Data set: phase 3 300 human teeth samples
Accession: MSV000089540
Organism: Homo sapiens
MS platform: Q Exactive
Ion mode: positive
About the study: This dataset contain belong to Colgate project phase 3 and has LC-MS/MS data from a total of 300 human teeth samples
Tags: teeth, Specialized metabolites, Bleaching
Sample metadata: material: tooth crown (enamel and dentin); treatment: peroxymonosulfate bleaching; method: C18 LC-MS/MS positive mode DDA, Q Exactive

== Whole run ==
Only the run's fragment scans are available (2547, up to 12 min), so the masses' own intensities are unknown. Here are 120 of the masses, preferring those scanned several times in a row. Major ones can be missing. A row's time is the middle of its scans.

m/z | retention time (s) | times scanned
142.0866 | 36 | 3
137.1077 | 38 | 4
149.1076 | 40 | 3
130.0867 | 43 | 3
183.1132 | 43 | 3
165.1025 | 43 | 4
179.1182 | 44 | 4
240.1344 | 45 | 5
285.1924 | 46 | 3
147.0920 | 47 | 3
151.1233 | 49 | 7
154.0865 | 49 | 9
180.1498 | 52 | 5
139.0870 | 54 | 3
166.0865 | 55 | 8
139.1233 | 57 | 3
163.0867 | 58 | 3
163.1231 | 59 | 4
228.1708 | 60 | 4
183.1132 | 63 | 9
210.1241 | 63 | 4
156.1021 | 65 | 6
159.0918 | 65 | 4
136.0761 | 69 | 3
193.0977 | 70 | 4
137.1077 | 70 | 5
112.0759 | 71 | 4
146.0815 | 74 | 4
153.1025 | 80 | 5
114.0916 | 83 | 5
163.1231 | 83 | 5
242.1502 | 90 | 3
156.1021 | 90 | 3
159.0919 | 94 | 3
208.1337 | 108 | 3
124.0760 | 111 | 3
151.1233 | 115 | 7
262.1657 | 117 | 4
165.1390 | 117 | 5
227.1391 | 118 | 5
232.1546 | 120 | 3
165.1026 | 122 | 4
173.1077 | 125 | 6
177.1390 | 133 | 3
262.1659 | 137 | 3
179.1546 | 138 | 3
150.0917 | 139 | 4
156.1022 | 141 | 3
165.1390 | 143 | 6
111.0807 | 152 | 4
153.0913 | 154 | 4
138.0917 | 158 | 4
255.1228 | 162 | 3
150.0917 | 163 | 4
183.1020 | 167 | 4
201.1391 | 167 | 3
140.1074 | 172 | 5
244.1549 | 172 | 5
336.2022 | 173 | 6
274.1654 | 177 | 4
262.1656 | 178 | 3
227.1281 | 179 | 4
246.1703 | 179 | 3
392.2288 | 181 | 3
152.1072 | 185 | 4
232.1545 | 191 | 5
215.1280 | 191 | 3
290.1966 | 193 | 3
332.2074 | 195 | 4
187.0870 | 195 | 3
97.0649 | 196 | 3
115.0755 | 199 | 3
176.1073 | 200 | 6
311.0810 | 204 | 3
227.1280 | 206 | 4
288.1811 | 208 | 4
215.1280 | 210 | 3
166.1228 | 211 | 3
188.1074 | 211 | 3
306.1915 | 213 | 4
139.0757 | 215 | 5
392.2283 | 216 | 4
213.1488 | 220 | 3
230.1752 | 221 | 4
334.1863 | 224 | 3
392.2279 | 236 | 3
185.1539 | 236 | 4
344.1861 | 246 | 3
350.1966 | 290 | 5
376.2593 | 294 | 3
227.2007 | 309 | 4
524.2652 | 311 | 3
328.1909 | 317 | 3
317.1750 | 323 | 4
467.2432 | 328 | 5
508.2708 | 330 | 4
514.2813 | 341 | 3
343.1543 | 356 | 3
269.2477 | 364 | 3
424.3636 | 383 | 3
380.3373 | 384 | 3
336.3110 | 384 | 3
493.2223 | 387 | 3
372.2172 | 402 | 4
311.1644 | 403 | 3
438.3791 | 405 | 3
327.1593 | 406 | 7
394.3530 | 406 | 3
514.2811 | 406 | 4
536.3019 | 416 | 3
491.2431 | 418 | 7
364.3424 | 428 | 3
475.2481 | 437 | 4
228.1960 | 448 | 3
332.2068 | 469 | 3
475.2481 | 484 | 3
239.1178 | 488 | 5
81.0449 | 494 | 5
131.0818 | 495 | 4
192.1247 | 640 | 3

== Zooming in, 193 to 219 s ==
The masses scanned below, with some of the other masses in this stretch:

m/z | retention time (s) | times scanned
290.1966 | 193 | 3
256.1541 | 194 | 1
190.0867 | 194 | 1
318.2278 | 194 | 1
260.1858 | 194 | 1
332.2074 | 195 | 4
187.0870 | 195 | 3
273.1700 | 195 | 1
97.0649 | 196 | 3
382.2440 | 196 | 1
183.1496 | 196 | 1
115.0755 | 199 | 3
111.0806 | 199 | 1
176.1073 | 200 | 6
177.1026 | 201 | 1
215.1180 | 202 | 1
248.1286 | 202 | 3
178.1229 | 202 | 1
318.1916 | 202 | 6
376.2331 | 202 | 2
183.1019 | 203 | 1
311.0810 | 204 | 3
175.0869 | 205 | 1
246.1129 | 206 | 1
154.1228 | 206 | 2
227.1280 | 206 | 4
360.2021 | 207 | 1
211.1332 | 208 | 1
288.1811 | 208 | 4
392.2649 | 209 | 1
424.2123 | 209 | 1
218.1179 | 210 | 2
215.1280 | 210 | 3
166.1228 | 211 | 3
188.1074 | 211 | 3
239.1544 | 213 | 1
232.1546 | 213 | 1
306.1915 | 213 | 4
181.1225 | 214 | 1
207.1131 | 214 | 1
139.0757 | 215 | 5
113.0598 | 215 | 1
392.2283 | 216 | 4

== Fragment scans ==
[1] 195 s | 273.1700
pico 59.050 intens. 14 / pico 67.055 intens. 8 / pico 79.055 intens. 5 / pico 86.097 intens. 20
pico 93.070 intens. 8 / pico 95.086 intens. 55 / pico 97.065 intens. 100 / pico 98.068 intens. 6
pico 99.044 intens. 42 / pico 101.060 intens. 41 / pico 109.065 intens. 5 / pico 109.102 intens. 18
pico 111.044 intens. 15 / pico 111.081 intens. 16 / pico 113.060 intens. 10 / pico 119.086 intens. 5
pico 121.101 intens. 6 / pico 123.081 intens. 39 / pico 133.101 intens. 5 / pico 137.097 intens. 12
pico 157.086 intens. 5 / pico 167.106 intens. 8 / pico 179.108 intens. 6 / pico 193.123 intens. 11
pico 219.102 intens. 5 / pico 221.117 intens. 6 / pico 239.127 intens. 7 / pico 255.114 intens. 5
Low-mass fragments fit 137.097 C9H13O+, 123.081 C8H11O+, 121.101 C9H13+, 113.060 C6H9O2+, 111.081 C7H11O+, 111.044 C6H7O2+, 109.102 C8H13+, 109.065 C7H9O+, 101.060 C5H9O2+, 99.044 C5H7O2+, 97.065 C6H9O+, 95.086 C7H11+, 93.070 C7H9+, 86.097 C5H12N+, 67.055 C5H7+, 59.050 C3H7O+. Commonly read as 86.097 (leucine or isoleucine immonium), though other structures fit. No formula scored well. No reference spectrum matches.

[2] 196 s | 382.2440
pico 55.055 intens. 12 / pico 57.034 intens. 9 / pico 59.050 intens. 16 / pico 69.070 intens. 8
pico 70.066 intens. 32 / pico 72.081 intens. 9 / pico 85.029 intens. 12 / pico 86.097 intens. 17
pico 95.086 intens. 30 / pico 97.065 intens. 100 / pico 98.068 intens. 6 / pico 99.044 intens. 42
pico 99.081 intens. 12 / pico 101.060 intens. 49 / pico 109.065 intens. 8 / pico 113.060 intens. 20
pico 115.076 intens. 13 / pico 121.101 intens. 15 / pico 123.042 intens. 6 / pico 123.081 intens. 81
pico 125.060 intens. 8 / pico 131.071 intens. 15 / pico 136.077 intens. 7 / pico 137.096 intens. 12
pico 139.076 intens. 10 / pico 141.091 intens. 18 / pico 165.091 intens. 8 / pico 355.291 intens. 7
Best ion formula, uncertain: C17H36NO8+.
Assigned peaks: 55.055 C4H7+ | 57.034 C3H5O+ | 59.050 C3H7O+ | 69.070 C5H9+ | 85.029 C4H5O2+ | 95.086 C7H11+ | 97.065 C6H9O+ | 99.044 C5H7O2+ | 99.081 C6H11O+ | 101.060 C5H9O2+ | 109.065 C7H9O+ | 113.060 C6H9O2+ | 115.076 C6H11O2+ | 121.101 C9H13+ | 123.081 C8H11O+ | 125.060 C7H9O2+ | 131.071 C6H11O3+ | 137.096 C9H13O+ | 139.076 C8H11O2+ | 141.091 C8H13O2+ | 165.091 C10H13O2+

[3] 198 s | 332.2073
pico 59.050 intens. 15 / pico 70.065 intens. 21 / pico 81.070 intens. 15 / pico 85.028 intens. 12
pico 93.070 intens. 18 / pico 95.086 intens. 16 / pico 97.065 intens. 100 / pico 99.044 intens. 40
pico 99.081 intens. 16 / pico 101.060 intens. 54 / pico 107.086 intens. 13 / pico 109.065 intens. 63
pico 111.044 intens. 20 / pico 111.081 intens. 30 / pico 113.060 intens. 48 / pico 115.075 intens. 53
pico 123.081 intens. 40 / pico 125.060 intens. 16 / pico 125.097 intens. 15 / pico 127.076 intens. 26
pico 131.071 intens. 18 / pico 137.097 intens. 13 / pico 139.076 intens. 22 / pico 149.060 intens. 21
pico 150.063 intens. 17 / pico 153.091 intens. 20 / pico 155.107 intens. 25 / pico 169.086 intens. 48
Ion formula C16H30NO6+; adduct and structure open.
Assigned peaks: 59.050 C3H7O+ | 81.070 C6H9+ | 85.028 C4H5O2+ | 93.070 C7H9+ | 95.086 C7H11+ | 97.065 C6H9O+ | 99.044 C5H7O2+ | 99.081 C6H11O+ | 101.060 C5H9O2+ | 107.086 C8H11+ | 109.065 C7H9O+ | 111.044 C6H7O2+ | 111.081 C7H11O+ | 113.060 C6H9O2+ | 115.075 C6H11O2+ | 123.081 C8H11O+ | 125.060 C7H9O2+ | 125.097 C8H13O+ | 127.076 C7H11O2+ | 131.071 C6H11O3+ | 137.097 C9H13O+ | 139.076 C8H11O2+ | 149.060 C9H9O2+ | 153.091 C9H13O2+ | 155.107 C9H15O2+ | 169.086 C9H13O3+

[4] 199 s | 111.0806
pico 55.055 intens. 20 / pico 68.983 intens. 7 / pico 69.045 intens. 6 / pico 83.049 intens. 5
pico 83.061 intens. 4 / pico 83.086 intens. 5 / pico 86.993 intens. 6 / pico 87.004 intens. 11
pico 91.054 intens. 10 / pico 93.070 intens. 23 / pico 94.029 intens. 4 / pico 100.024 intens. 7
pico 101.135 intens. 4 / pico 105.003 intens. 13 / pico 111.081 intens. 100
Ion formula C7H11O+; adduct and structure open.

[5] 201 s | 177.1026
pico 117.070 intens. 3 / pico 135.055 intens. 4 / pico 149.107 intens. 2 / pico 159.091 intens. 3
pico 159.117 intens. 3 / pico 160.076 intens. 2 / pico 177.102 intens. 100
C10H13N2O+; most likely C10H12N2O as [M+H]+. No structure assigned.
Assigned peaks: 117.070 C9H9+ (loss of CH4N2O) | 135.055 C7H7N2O+ (loss of C3H6) | 149.107 C9H13N2+ (loss of CO) | 159.091 C10H11N2+ (loss of H2O) | 160.076 C10H10NO+ (loss of NH3) | 177.102 C10H13N2O+ (precursor)

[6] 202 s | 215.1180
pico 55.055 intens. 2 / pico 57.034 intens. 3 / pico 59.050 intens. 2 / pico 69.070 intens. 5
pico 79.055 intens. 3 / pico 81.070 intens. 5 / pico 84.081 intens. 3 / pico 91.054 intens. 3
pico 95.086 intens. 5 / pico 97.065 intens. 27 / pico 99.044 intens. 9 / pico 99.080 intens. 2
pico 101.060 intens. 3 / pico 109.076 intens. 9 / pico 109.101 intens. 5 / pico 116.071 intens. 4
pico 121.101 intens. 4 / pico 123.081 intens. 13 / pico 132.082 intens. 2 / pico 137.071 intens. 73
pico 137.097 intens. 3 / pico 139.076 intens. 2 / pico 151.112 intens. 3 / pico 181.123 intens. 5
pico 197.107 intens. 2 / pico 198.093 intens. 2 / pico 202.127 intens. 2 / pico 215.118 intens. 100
[M+H]+ of C13H14N2O; a weak lead is Butrepyrazinone, Cc1nc(Cc2ccccc2)c(=O)[nH]c1C or something close to it.
Structure candidates for C13H14N2O [M+H]+, most likely first: 0.39 Butrepyrazinone, Cc1nc(Cc2ccccc2)c(=O)[nH]c1C | 0.04 5-benzyl-4,6-dimethyl-1H-pyrimidin-2-one, Cc1nc(=O)[nH]c(C)c1Cc1ccccc1 | 0.57 not listed
Assigned peaks: 69.070 C5H9+ | 79.055 C6H7+ | 81.070 C6H9+ | 95.086 C7H11+ | 97.065 C6H9O+ | 109.076 C6H9N2+ | 121.101 C9H13+ (loss of C4H2N2O) | 123.081 C8H11O+ (loss of C5H4N2) | 137.071 C7H9N2O+ (loss of C6H6) | 137.097 C9H13O+ (loss of C4H2N2) | 215.118 C13H15N2O+ (precursor)

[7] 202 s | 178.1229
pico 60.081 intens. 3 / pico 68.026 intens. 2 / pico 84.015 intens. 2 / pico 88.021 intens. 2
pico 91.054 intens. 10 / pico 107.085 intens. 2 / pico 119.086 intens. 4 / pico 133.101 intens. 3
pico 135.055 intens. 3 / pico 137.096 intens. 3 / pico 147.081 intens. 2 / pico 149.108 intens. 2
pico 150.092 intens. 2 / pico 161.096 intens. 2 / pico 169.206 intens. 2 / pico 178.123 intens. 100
C11H16NO+; most likely C11H15NO as [M+H]+. No structure assigned.
Structure candidates for C11H15NO [M+H]+, most likely first: 0.19 2-phenyl-N-propylacetamide, CCCNC(=O)Cc1ccccc1 | 0.04 CC(=O)NC(C)Cc1ccccc1 | 0.77 not listed
Assigned peaks: 60.081 C3H10N+ | 91.054 C7H7+ (loss of C4H9NO) | 107.085 C8H11+ (loss of C3H5NO) | 119.086 C9H11+ (loss of C2H5NO) | 133.101 C10H13+ (loss of CH3NO) | 137.096 C9H13O+ (loss of C2H3N) | 147.081 C10H11O+ (loss of CH5N) | 150.092 C9H12NO+ (loss of C2H4) | 161.096 C11H13O+ (loss of NH3) | 178.123 C11H16NO+ (precursor)

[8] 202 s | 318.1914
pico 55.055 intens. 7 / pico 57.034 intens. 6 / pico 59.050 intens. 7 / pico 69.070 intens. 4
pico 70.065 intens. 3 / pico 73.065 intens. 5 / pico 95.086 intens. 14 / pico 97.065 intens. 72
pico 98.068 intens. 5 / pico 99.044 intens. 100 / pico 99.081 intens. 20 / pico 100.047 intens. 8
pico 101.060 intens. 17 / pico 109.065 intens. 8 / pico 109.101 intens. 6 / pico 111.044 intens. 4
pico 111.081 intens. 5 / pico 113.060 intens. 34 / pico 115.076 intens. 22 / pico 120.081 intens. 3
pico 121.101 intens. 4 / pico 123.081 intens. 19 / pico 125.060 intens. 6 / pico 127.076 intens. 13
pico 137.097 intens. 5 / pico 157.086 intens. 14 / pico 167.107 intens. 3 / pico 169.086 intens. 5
C15H28NO6+; most likely C15H24O6 as [M+NH4]+. No structure assigned.
Structure candidates for C15H24O6 [M+NH4]+, most likely first: 0.11 CC=COC1C(C2COC(C)(C)O2)OC2OC(C)(C)OC21 | 0.89 not listed
Assigned peaks: 55.055 C4H7+ | 57.034 C3H5O+ | 59.050 C3H7O+ | 73.065 C4H9O+ | 95.086 C7H11+ | 97.065 C6H9O+ | 99.044 C5H7O2+ | 99.081 C6H11O+ | 101.060 C5H9O2+ | 109.065 C7H9O+ | 109.101 C8H13+ | 111.044 C6H7O2+ | 111.081 C7H11O+ | 113.060 C6H9O2+ | 115.076 C6H11O2+ | 121.101 C9H13+ | 123.081 C8H11O+ | 125.060 C7H9O2+ | 127.076 C7H11O2+ | 137.097 C9H13O+ | 157.086 C8H13O3+ | 169.086 C9H13O3+

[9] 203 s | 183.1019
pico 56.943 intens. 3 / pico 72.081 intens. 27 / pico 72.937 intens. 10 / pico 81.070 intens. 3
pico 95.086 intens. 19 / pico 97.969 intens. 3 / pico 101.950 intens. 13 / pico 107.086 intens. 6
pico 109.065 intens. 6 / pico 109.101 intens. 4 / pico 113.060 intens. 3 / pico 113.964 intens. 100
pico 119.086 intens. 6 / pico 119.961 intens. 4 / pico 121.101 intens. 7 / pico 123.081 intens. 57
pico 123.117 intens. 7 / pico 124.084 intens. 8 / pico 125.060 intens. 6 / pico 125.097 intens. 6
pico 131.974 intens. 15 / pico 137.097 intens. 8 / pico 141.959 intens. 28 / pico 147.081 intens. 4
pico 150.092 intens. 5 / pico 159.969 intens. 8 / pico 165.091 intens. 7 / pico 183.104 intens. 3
C10H15O3+; most likely C10H14O3 as [M+H]+. No structure assigned. Some main peaks are unassigned, so the spectrum may be mixed.

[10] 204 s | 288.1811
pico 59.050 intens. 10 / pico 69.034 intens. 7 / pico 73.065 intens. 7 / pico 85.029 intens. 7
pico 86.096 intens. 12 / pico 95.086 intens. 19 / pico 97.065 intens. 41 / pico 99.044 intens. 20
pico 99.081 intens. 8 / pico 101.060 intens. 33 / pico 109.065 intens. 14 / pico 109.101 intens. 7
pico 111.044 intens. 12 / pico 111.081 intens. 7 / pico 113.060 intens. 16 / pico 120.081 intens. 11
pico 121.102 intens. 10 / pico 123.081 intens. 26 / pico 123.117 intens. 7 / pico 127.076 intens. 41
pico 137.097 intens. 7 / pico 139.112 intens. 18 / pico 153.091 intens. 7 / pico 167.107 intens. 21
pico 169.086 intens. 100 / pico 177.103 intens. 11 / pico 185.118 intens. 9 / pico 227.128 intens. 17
C14H26NO5+; most likely C14H22O5 as [M+NH4]+. No structure assigned.
Assigned peaks: 59.050 C3H7O+ | 69.034 C4H5O+ | 73.065 C4H9O+ | 85.029 C4H5O2+ | 95.086 C7H11+ | 97.065 C6H9O+ | 99.044 C5H7O2+ | 99.081 C6H11O+ | 101.060 C5H9O2+ | 109.065 C7H9O+ | 109.101 C8H13+ | 111.044 C6H7O2+ | 111.081 C7H11O+ | 113.060 C6H9O2+ | 121.102 C9H13+ | 123.081 C8H11O+ | 123.117 C9H15+ | 127.076 C7H11O2+ | 137.097 C9H13O+ | 139.112 C9H15O+ | 153.091 C9H13O2+ | 167.107 C10H15O2+ | 169.086 C9H13O3+ | 185.118 C10H17O3+ | 227.128 C12H19O4+ (loss of C2H7NO)

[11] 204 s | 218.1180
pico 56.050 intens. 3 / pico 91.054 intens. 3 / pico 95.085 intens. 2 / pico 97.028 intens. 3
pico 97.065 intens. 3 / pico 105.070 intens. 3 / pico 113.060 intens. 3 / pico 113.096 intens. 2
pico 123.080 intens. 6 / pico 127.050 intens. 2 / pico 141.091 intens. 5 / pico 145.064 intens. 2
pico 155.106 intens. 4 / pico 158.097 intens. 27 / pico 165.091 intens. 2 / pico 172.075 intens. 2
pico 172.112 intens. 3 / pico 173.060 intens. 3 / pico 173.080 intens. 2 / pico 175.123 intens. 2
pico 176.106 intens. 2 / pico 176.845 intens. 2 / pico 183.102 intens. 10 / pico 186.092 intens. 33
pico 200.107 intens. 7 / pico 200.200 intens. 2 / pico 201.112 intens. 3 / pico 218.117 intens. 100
Ion formula C13H16NO2+; adduct and structure open.
Assigned peaks: 56.050 C3H6N+ | 91.054 C7H7+ | 95.085 C7H11+ | 97.028 C5H5O2+ | 97.065 C6H9O+ | 105.070 C8H9+ | 113.060 C6H9O2+ | 113.096 C7H13O+ | 123.080 C8H11O+ (loss of C5H5NO) | 141.091 C8H13O2+ (loss of C5H3N) | 145.064 C10H9O+ (loss of C3H7NO) | 158.097 C11H12N+ (loss of C2H4O2) | 165.091 C10H13O2+ (loss of C3H3N) | 172.075 C11H10NO+ (loss of C2H6O) | 172.112 C12H14N+ (loss of CH2O2) | 173.060 C11H9O2+ (loss of C2H7N) | 186.092 C12H12NO+ (loss of CH4O) | 200.107 C13H14NO+ (loss of H2O) | 218.117 C13H16NO2+ (precursor)

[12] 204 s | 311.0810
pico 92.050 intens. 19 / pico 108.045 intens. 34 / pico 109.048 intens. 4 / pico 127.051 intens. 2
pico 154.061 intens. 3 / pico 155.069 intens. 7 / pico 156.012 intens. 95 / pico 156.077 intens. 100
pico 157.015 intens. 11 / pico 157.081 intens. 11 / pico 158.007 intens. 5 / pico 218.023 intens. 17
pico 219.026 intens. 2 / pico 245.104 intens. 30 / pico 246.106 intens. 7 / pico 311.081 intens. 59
Neutral formula C12H14N4O4S ([M+H]+); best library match Sulfadimethoxine, SMILES c1cc(S(=O)(=O)Nc2cc(OC)nc(OC)n2)ccc1N. The spectrum does not separate it from Sulfadoxine (COc1ncnc(NS(=O)(=O)c2ccc(N)cc2)c1OC). (Benzenoids > Benzene and substituted derivatives).
Assigned peaks: 92.050 C6H6N+ | 108.045 C6H6NO+ | 127.051 C5H7N2O2+ | 154.061 C6H8N3O2+ | 156.012 C6H6NO2S+ | 156.077 C6H10N3O2+ | 218.023 C6H8N3O4S+ (loss of C6H7N) | 245.104 C12H13N4O2+ (loss of H2O2S) | 311.081 C12H15N4O4S+ (precursor)

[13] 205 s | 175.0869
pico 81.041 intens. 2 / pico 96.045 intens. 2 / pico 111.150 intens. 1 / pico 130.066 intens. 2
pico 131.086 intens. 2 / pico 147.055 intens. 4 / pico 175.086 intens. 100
Ion formula C10H11N2O+; adduct and structure open.
Assigned peaks: 96.045 C5H6NO+ (loss of C5H5N) | 130.066 C9H8N+ (loss of CH3NO) | 147.055 C8H7N2O+ (loss of C2H4) | 175.086 C10H11N2O+ (precursor)

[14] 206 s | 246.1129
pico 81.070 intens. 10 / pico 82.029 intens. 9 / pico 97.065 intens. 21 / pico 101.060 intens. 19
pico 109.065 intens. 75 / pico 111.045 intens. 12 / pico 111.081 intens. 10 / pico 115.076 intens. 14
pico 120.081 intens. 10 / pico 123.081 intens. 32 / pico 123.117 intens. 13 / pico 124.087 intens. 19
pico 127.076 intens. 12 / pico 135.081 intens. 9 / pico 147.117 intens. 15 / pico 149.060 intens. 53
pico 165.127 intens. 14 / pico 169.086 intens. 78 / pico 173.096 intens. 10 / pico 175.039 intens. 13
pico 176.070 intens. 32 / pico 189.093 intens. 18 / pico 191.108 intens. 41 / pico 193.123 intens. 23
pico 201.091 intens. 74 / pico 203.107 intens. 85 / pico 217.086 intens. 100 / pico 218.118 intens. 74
Ion formula C14H16NO3+; adduct and structure open.
Assigned peaks: 81.070 C6H9+ | 82.029 C4H4NO+ | 97.065 C6H9O+ | 101.060 C5H9O2+ | 109.065 C7H9O+ | 111.045 C6H7O2+ | 111.081 C7H11O+ | 115.076 C6H11O2+ | 120.081 C8H10N+ | 123.081 C8H11O+ | 127.076 C7H11O2+ | 135.081 C9H11O+ | 147.117 C11H15+ (loss of C3HNO3) | 149.060 C9H9O2+ (loss of C5H7NO) | 169.086 C9H13O3+ (loss of C5H3N) | 173.096 C12H13O+ (loss of C2H3NO2) | 175.039 C10H7O3+ (loss of C4H9N) | 176.070 C10H10NO2+ (loss of C4H6O) | 191.108 C12H15O2+ (loss of C2HNO) | 201.091 C13H13O2+ (loss of CH3NO) | 203.107 C13H15O2+ (loss of HNCO) | 217.086 C13H13O3+ (loss of CH3N) | 218.118 C13H16NO2+ (loss of CO)

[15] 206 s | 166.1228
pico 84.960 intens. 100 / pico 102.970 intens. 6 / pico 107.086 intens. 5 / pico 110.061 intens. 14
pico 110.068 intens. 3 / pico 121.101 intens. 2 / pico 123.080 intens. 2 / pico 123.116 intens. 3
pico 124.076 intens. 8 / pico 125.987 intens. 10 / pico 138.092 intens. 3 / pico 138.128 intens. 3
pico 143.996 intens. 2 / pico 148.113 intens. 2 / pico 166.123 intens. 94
Best ion formula, uncertain: C10H16NO+.

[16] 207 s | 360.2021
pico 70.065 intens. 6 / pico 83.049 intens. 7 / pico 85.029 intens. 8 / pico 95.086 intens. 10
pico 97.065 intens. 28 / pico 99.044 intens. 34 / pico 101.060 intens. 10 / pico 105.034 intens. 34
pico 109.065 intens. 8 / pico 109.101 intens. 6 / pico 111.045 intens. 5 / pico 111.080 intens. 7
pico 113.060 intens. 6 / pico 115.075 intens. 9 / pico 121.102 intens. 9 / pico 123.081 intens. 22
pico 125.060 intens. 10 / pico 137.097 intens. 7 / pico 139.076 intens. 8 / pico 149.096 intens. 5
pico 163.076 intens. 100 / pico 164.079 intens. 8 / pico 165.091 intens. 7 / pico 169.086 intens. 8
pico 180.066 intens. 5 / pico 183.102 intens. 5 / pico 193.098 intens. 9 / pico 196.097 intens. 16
Best ion formula, uncertain: C17H30NO7+. The call may need more than this one scan.
Assigned peaks: 70.065 C4H8N+ | 83.049 C5H7O+ | 85.029 C4H5O2+ | 95.086 C7H11+ | 97.065 C6H9O+ | 99.044 C5H7O2+ | 101.060 C5H9O2+ | 105.034 C7H5O+ | 109.065 C7H9O+ | 109.101 C8H13+ | 111.045 C6H7O2+ | 111.080 C7H11O+ | 113.060 C6H9O2+ | 115.075 C6H11O2+ | 121.102 C9H13+ | 123.081 C8H11O+ | 125.060 C7H9O2+ | 137.097 C9H13O+ | 139.076 C8H11O2+ | 149.096 C10H13O+ | 163.076 C10H11O2+ | 165.091 C10H13O2+ | 169.086 C9H13O3+ | 180.066 C9H10NO3+ | 183.102 C10H15O3+ | 196.097 C10H14NO3+

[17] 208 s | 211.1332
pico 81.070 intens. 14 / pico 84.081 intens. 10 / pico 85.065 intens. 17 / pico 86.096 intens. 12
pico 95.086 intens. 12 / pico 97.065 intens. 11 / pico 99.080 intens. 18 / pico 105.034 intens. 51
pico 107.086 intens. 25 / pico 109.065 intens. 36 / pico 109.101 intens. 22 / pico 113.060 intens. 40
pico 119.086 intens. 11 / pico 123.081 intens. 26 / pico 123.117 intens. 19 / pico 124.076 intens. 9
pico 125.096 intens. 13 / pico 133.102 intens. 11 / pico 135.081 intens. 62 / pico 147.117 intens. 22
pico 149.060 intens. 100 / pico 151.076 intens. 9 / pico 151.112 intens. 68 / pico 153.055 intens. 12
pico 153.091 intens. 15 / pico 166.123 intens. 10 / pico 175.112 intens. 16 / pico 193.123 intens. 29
Level 4: C12H19O3+.
Assigned peaks: 81.070 C6H9+ | 85.065 C5H9O+ | 95.086 C7H11+ | 97.065 C6H9O+ | 99.080 C6H11O+ | 105.034 C7H5O+ | 107.086 C8H11+ | 109.065 C7H9O+ | 109.101 C8H13+ | 113.060 C6H9O2+ (loss of C6H10O) | 119.086 C9H11+ (loss of C3H8O3) | 123.081 C8H11O+ (loss of C4H8O2) | 123.117 C9H15+ (loss of C3H4O3) | 125.096 C8H13O+ (loss of C4H6O2) | 133.102 C10H13+ (loss of C2H6O3) | 135.081 C9H11O+ (loss of C3H8O2) | 147.117 C11H15+ (loss of CH2O2 + H2O) | 149.060 C9H9O2+ | 151.076 C9H11O2+ (loss of C3H8O) | 151.112 C10H15O+ (loss of C2H4O2) | 153.055 C8H9O3+ (loss of C4H10) | 153.091 C9H13O2+ (loss of C3H6O) | 175.112 C12H15O+ (loss of 2 H2O) | 193.123 C12H17O2+ (loss of H2O)

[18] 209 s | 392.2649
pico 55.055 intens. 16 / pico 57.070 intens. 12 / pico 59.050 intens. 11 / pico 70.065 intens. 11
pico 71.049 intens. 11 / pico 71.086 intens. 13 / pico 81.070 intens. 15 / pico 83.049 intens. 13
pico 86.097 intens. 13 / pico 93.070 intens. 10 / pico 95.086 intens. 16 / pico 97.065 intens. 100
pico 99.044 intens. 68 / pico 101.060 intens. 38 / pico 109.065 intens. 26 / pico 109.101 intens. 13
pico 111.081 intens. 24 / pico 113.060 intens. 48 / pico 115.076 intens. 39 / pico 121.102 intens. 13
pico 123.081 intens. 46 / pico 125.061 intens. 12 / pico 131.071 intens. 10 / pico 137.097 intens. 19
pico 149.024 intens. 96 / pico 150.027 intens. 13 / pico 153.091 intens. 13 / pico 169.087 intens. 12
C19H38NO7+; most likely C19H34O7 as [M+NH4]+. No structure assigned.
Assigned peaks: 55.055 C4H7+ | 57.070 C4H9+ | 59.050 C3H7O+ | 71.049 C4H7O+ | 71.086 C5H11+ | 81.070 C6H9+ | 83.049 C5H7O+ | 93.070 C7H9+ | 95.086 C7H11+ | 97.065 C6H9O+ | 99.044 C5H7O2+ | 101.060 C5H9O2+ | 109.065 C7H9O+ | 109.101 C8H13+ | 111.081 C7H11O+ | 113.060 C6H9O2+ | 115.076 C6H11O2+ | 121.102 C9H13+ | 123.081 C8H11O+ | 125.061 C7H9O2+ | 131.071 C6H11O3+ | 137.097 C9H13O+ | 149.024 C8H5O3+ | 153.091 C9H13O2+ | 169.087 C9H13O3+

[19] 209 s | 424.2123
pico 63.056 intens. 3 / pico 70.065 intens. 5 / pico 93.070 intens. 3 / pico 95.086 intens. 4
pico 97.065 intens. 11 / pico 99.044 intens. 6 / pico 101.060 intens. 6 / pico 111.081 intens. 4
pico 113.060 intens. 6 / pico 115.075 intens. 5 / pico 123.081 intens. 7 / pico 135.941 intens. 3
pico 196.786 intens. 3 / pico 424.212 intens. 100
Best ion formula, uncertain: C25H30NO5+.
Assigned peaks: 70.065 C4H8N+ | 93.070 C7H9+ | 95.086 C7H11+ | 97.065 C6H9O+ | 99.044 C5H7O2+ | 101.060 C5H9O2+ | 111.081 C7H11O+ | 113.060 C6H9O2+ | 115.075 C6H11O2+ | 123.081 C8H11O+ | 424.212 C25H30NO5+ (precursor)

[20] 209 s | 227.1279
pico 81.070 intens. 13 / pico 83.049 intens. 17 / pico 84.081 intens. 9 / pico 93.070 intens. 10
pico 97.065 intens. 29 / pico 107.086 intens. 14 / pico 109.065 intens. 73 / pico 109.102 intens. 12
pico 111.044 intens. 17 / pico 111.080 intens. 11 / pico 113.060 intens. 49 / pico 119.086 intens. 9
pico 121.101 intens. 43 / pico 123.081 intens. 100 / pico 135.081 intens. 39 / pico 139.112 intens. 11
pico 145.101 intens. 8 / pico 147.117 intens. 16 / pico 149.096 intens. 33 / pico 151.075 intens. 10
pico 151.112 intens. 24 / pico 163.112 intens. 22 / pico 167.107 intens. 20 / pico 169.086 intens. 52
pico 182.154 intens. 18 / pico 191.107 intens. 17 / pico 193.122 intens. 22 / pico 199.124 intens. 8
Ion formula C12H19O4+; adduct and structure open.
Assigned peaks: 81.070 C6H9+ | 83.049 C5H7O+ | 93.070 C7H9+ | 97.065 C6H9O+ | 107.086 C8H11+ | 109.065 C7H9O+ | 109.102 C8H13+ | 111.044 C6H7O2+ | 111.080 C7H11O+ | 113.060 C6H9O2+ | 119.086 C9H11+ | 121.101 C9H13+ | 123.081 C8H11O+ | 135.081 C9H11O+ (loss of C3H8O3) | 139.112 C9H15O+ (loss of C3H4O3) | 145.101 C11H13+ | 147.117 C11H15+ (loss of CH4O4) | 149.096 C10H13O+ (loss of C2H6O3) | 151.075 C9H11O2+ (loss of C3H8O2) | 151.112 C10H15O+ (loss of C2H4O3) | 163.112 C11H15O+ (loss of CH2O2 + H2O) | 167.107 C10H15O2+ (loss of C2H4O2) | 169.086 C9H13O3+ (loss of C3H6O) | 191.107 C12H15O2+ (loss of 2 H2O)

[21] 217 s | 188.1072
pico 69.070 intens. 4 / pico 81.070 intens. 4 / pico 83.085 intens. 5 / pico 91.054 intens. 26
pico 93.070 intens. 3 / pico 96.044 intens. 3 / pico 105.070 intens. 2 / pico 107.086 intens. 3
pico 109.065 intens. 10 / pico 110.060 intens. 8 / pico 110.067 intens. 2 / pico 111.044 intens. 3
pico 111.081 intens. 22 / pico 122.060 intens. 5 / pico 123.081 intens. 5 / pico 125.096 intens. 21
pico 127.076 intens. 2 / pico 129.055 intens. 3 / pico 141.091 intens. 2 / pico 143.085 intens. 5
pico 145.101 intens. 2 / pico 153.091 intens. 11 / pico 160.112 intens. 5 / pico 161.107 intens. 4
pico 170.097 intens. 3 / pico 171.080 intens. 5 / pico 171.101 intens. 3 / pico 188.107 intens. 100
Ion formula C12H14NO+; adduct and structure open.
Assigned peaks: 69.070 C5H9+ | 81.070 C6H9+ | 83.085 C6H11+ | 91.054 C7H7+ (loss of C5H7NO) | 93.070 C7H9+ (loss of C5H5NO) | 96.044 C5H6NO+ (loss of C7H8) | 105.070 C8H9+ (loss of C4H5NO) | 107.086 C8H11+ (loss of C4H3NO) | 109.065 C7H9O+ (loss of C5H5N) | 110.060 C6H8NO+ (loss of C6H6) | 111.081 C7H11O+ (loss of C5H3N) | 122.060 C7H8NO+ (loss of C5H6) | 123.081 C8H11O+ (loss of C4H3N) | 143.085 C11H11+ (loss of CH3NO) | 145.101 C11H13+ (loss of HNCO) | 160.112 C11H14N+ (loss of CO) | 170.097 C12H12N+ (loss of H2O) | 171.080 C12H11O+ (loss of NH3) | 188.107 C12H14NO+ (precursor)

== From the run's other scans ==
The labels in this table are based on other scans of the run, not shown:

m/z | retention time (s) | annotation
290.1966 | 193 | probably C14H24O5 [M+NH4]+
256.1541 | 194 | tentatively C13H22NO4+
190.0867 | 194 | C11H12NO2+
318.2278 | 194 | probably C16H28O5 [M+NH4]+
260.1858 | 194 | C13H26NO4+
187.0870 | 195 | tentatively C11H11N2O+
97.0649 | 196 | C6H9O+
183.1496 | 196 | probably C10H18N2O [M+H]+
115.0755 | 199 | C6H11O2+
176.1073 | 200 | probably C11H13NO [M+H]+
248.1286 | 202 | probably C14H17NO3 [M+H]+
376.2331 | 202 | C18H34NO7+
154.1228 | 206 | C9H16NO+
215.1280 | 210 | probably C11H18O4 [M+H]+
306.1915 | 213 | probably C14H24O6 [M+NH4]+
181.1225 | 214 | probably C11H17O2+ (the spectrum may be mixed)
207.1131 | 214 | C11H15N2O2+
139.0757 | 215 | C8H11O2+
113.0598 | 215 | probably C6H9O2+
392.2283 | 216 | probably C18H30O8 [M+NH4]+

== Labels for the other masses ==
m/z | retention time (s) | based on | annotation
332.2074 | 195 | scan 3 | C16H30NO6+
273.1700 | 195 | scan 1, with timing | probably [M+H]+ of the molecule that gives 290.1966 (C14H24O5)
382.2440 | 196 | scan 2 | tentatively C17H36NO8+
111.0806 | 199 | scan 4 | probably C7H11O+
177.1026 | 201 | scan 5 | probably C10H12N2O [M+H]+
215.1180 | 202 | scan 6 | tentatively Butrepyrazinone or an isomer, C13H14N2O [M+H]+
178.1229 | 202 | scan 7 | probably C11H15NO [M+H]+
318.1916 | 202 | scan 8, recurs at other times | probably C15H24O6 [M+NH4]+ (perhaps background, or a peak's tail)
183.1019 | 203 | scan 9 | probably C10H14O3 [M+H]+ (the spectrum may be mixed)
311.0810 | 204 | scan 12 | putatively Sulfadimethoxine or an isomer, C12H14N4O4S [M+H]+, often an added standard
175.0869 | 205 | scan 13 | C10H11N2O+
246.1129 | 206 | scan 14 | C14H16NO3+
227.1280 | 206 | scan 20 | C12H19O4+
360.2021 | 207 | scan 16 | tentatively C17H30NO7+
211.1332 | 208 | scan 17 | C12H19O3+
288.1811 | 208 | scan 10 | probably C14H22O5 [M+NH4]+
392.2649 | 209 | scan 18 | probably C19H34O7 [M+NH4]+
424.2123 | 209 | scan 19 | tentatively C25H30NO5+
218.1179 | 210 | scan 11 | C13H16NO2+
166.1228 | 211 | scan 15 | tentatively C10H16NO+
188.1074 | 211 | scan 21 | C12H14NO+
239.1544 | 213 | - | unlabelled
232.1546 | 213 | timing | probably [M+NH4]+ of the molecule that gives 215.1280 (C11H18O4)

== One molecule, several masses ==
- At 193 s, 2 masses probably come from one molecule, C14H24O5: 290.1966 [M+NH4]+ and 273.1700 [M+H]+.
- At 210 s, 2 masses probably come from one molecule, C11H18O4: 215.1280 [M+H]+ and 232.1546 [M+NH4]+.